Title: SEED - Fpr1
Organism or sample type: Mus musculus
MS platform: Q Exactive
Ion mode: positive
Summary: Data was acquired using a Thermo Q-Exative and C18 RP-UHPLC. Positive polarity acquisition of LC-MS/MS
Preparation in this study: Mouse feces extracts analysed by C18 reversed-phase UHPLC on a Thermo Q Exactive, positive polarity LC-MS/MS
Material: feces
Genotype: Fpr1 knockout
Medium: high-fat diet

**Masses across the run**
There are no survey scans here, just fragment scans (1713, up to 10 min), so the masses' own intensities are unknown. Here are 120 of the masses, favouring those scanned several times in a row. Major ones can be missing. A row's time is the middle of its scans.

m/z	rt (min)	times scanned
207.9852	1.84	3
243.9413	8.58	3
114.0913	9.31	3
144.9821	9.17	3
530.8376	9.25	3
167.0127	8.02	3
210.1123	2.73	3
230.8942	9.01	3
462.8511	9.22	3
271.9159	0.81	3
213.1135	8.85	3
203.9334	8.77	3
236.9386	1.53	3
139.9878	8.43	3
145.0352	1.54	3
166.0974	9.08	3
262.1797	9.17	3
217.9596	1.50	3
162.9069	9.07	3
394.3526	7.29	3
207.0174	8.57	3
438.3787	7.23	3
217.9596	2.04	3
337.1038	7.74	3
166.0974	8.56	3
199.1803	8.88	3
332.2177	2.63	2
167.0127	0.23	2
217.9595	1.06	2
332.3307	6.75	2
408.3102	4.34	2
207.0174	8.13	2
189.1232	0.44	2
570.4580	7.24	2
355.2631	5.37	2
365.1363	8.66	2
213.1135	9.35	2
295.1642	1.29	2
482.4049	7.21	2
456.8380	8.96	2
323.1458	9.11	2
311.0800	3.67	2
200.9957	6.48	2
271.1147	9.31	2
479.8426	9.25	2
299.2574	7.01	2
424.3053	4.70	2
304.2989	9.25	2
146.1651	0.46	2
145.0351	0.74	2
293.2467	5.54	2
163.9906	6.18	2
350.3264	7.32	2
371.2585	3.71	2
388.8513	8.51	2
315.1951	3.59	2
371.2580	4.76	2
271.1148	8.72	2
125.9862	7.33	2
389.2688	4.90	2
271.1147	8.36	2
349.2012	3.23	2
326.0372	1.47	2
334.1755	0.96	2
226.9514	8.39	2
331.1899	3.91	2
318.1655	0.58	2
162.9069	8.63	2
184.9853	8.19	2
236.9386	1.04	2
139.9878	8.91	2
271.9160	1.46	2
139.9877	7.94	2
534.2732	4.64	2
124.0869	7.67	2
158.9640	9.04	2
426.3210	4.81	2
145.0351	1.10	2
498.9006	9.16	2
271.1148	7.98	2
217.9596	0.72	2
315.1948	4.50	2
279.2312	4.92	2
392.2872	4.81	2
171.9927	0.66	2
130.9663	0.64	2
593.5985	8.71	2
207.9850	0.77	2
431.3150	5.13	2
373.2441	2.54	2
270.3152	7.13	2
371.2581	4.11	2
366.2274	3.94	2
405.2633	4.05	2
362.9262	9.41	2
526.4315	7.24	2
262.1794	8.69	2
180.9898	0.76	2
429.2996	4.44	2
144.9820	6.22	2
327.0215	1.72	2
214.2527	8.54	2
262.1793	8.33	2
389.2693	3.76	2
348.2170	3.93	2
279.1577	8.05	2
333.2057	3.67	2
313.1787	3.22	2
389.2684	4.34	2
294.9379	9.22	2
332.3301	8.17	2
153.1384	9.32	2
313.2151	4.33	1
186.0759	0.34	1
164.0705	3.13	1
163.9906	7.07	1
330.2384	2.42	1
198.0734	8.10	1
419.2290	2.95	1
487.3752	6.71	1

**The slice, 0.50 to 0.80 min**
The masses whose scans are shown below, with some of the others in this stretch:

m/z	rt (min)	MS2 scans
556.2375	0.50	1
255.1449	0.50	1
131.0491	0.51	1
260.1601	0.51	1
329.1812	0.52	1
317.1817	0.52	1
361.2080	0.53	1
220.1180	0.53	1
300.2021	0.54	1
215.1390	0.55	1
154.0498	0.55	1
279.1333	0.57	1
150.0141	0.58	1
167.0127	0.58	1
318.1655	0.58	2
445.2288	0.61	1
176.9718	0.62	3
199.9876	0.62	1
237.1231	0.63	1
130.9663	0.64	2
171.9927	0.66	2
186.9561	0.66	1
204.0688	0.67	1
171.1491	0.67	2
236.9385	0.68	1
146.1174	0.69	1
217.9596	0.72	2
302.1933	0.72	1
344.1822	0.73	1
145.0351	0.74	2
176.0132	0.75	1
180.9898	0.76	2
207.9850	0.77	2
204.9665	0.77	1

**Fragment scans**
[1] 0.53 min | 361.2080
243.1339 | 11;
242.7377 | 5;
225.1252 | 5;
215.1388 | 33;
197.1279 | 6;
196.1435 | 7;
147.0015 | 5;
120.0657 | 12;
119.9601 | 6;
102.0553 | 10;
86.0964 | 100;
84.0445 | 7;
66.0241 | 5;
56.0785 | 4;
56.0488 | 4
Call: Ion formula probably C15H29N4O6+.
Fragment ions:
84.0445: C4H6NO+
86.0964: C5H12N+
102.0553: C4H8NO2+
120.0657: C4H10NO3+
196.1435: C10H18N3O+ loss of C5H11NO5
197.1279: C10H17N2O2+ loss of C5H12N2O4
215.1388: C10H19N2O3+ loss of C5H10N2O3
243.1339: C11H19N2O4+ loss of C4H10N2O2
Structure candidates for C15H28N4O6 [M+H]+, most likely first:
Gln-Leu-Thr, CC(C)CC(NC(=O)C(N)CCC(N)=O)C(=O)NC(C(=O)O)C(C)O, p=0.08
Gln-Ile-Thr, CCC(C)C(NC(=O)C(N)CCC(N)=O)C(=O)NC(C(=O)O)C(C)O, p=0.07
CC(C)CC(NC(=O)CCC(N)C(=O)O)C(=O)NC(CCN)C(=O)O, p=0.04
something else, p=0.81

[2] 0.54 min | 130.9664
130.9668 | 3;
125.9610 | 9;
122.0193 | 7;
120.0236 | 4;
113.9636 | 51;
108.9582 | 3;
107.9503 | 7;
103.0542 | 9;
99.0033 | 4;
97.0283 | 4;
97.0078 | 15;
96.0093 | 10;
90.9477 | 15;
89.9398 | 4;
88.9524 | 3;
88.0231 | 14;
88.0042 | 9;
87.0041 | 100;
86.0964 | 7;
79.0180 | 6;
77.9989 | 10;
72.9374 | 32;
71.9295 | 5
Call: Reads as iron adduct ion (FeC2H5NO2+).

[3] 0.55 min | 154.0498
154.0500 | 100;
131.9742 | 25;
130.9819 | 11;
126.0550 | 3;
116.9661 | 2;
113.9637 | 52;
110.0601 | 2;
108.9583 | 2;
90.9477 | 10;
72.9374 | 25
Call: Reads as inorganic or metal-containing ion.

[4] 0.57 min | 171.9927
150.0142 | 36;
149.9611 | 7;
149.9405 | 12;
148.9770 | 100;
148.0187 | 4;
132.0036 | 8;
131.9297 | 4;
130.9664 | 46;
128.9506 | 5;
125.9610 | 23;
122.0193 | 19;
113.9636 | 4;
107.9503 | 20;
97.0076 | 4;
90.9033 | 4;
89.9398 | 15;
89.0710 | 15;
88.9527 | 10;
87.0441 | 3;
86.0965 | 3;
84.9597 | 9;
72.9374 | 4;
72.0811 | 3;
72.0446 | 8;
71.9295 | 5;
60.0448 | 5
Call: Reads as inorganic or metal-containing ion.

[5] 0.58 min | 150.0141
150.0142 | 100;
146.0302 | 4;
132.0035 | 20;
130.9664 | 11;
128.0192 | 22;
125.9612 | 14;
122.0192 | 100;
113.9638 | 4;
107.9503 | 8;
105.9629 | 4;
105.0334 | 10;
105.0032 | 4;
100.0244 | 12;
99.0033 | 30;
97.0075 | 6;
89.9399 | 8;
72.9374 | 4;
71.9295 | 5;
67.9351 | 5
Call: Neutral losses: H2O to 132.0035, CO to 122.0192. No confident formula. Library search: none.

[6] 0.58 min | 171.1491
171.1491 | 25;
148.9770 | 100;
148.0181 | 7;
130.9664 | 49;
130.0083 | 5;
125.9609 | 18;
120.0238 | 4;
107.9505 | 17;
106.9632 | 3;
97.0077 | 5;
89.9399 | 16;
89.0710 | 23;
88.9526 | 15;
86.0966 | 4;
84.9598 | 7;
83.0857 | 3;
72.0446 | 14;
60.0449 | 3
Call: Ion formula probably C9H19N2O+. Some main peaks are unassigned, so the spectrum may be mixed.

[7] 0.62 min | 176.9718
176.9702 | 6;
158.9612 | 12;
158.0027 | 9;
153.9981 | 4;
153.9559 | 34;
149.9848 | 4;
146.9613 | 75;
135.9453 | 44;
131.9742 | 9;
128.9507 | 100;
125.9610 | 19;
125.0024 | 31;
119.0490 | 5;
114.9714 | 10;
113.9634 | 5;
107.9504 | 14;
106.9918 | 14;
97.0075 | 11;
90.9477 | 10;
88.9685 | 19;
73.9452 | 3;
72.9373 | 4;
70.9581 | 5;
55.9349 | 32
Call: Reads as inorganic or metal-containing ion.

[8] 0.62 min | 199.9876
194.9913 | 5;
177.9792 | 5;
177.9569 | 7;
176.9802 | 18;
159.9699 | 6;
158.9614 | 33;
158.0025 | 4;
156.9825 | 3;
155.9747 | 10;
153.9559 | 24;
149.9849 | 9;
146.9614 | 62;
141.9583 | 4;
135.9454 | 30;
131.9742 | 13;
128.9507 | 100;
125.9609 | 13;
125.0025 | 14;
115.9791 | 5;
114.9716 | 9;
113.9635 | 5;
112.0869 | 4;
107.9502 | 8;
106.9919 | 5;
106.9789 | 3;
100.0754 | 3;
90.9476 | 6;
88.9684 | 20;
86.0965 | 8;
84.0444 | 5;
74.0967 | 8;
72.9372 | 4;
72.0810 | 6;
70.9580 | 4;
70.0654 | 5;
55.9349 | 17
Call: Reads as inorganic or metal-containing ion.

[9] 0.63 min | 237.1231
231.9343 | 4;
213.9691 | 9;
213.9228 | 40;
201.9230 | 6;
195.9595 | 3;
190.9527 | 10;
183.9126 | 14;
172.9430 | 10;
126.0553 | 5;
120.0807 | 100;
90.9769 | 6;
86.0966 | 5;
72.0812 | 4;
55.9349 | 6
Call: Likely formula C12H16N2O3 ([M+H]+, ion C12H17N2O3+). A better scan would help confirm this.
Fragment ions:
86.0966: C5H12N+ loss of C7H5NO3
120.0807: C8H10N+ loss of C4H7NO3
126.0553: C6H8NO2+ loss of C6H9NO

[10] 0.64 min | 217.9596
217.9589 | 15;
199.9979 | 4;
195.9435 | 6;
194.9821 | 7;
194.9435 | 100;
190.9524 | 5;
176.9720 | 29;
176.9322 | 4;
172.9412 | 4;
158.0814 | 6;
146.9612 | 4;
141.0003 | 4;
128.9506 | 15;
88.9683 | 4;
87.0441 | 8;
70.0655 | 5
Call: Reads as inorganic or metal-containing ion.

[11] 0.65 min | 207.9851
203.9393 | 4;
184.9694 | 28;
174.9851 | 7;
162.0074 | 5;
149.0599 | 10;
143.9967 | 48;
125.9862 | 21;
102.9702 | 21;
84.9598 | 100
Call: Reads as inorganic or metal-containing ion.

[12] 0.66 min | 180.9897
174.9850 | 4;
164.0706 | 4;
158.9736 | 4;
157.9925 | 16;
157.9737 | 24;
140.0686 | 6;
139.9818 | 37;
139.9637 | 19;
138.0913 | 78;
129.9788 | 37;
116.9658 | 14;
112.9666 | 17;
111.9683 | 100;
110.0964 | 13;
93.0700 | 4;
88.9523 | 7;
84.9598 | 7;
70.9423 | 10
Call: Reads as inorganic or metal-containing ion.

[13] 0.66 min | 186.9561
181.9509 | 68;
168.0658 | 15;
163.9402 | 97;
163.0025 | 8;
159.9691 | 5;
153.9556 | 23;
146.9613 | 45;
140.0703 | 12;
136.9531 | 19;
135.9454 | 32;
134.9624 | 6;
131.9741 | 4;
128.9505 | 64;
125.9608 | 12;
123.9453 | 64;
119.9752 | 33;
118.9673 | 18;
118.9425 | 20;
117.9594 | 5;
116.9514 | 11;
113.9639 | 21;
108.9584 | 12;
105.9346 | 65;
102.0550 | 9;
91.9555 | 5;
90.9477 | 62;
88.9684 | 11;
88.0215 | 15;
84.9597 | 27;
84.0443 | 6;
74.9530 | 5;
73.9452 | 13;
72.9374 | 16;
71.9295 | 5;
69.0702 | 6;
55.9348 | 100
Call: Reads as inorganic or metal-containing ion.

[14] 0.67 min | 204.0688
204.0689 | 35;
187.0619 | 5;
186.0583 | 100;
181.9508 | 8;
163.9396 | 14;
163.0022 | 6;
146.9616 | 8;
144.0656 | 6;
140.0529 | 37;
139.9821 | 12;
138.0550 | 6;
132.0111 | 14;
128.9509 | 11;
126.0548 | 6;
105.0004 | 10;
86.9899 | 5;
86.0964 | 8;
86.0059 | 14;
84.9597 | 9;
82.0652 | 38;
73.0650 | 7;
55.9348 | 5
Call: Likely formula C8H13NO3S ([M+H]+, ion C8H14NO3S+).
Fragment ions:
73.0650: C4H9O+ loss of C4H5NO2S
82.0652: C5H8N+ loss of C3H6O3S
86.0059: C3H4NS+ loss of C5H10O3
86.0964: C5H12N+ loss of C3H2O3S
86.9899: C3H3OS+ loss of C5H11NO2
105.0004: C3H5O2S+ loss of C5H9NO
126.0548: C6H8NO2+ loss of C2H6OS
132.0111: C4H6NO2S+ loss of C4H8O
138.0550: C7H8NO2+
140.0529: C7H10NS+ loss of CH2O2 + H2O
144.0656: C6H10NO3+ loss of C2H4S
186.0583: C8H12NO2S+ loss of H2O
204.0689: C8H14NO3S+ precursor

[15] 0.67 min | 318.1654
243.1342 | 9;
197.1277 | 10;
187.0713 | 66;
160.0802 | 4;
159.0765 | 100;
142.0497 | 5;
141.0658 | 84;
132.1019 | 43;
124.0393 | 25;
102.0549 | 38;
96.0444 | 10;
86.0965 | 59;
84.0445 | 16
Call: Tentatively Gly-Glu-Leu, CC(C)CC(NC(=O)C(CCC(=O)O)NC(=O)CN)C(=O)O or a related isomer (C13H23N3O6, [M+H]+). Likely class: Carboxylic acids and derivatives.
Fragment ions:
84.0445: C4H6NO+
86.0965: C5H12N+
96.0444: C5H6NO+
102.0549: C4H8NO2+
124.0393: C6H6NO2+ loss of C7H18N2O4
132.1019: C6H14NO2+ loss of C7H10N2O4
141.0658: C6H9N2O2+ loss of C7H15NO4
142.0497: C6H8NO3+ loss of C7H16N2O3
159.0765: C6H11N2O3+ loss of C7H13NO3
187.0713: C7H11N2O4+ loss of C6H13NO2
197.1277: C10H17N2O2+ loss of C3H7NO4
243.1342: C11H19N2O4+ loss of C2H5NO2
Structure candidates for C13H23N3O6 [M+H]+, most likely first:
Gly-Glu-Leu, CC(C)CC(NC(=O)C(CCC(=O)O)NC(=O)CN)C(=O)O, p=0.33
Gly-Glu-Ile, CCC(C)C(NC(=O)C(CCC(=O)O)NC(=O)CN)C(=O)O, p=0.09
something else, p=0.58

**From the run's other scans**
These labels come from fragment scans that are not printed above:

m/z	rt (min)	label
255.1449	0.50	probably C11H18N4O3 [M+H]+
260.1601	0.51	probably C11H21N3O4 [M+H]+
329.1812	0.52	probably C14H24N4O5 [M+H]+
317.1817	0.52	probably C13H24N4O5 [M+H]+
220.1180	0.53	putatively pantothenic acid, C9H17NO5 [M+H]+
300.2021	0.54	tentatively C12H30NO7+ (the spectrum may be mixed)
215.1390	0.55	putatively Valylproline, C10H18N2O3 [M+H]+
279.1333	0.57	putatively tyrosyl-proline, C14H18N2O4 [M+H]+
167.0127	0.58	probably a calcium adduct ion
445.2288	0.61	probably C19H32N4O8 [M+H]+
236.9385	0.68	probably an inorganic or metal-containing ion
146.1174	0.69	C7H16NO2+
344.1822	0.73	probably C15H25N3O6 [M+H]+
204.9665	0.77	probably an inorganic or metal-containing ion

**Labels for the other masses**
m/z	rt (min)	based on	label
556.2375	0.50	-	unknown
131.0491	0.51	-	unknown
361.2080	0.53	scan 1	tentatively C15H29N4O6+
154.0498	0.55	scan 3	probably an inorganic or metal-containing ion
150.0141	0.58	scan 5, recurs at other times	unknown (perhaps background, or a peak's tail)
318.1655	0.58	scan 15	tentatively Gly-Glu-Leu or an isomer, C13H23N3O6 [M+H]+
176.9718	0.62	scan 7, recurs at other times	probably an inorganic or metal-containing ion (perhaps background, or a peak's tail)
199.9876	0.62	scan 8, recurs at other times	probably an inorganic or metal-containing ion (perhaps background, or a peak's tail)
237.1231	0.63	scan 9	probably C12H16N2O3 [M+H]+
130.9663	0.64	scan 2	probably an iron adduct ion
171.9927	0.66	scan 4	probably an inorganic or metal-containing ion
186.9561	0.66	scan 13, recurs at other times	probably an inorganic or metal-containing ion (perhaps background, or a peak's tail)
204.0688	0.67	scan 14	probably C8H13NO3S [M+H]+
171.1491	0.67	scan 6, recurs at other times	tentatively C9H19N2O+ (the spectrum may be mixed) (perhaps background, or a peak's tail)
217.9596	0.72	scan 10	probably an inorganic or metal-containing ion
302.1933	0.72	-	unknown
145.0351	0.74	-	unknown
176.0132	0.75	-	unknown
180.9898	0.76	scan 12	probably an inorganic or metal-containing ion
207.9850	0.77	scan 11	probably an inorganic or metal-containing ion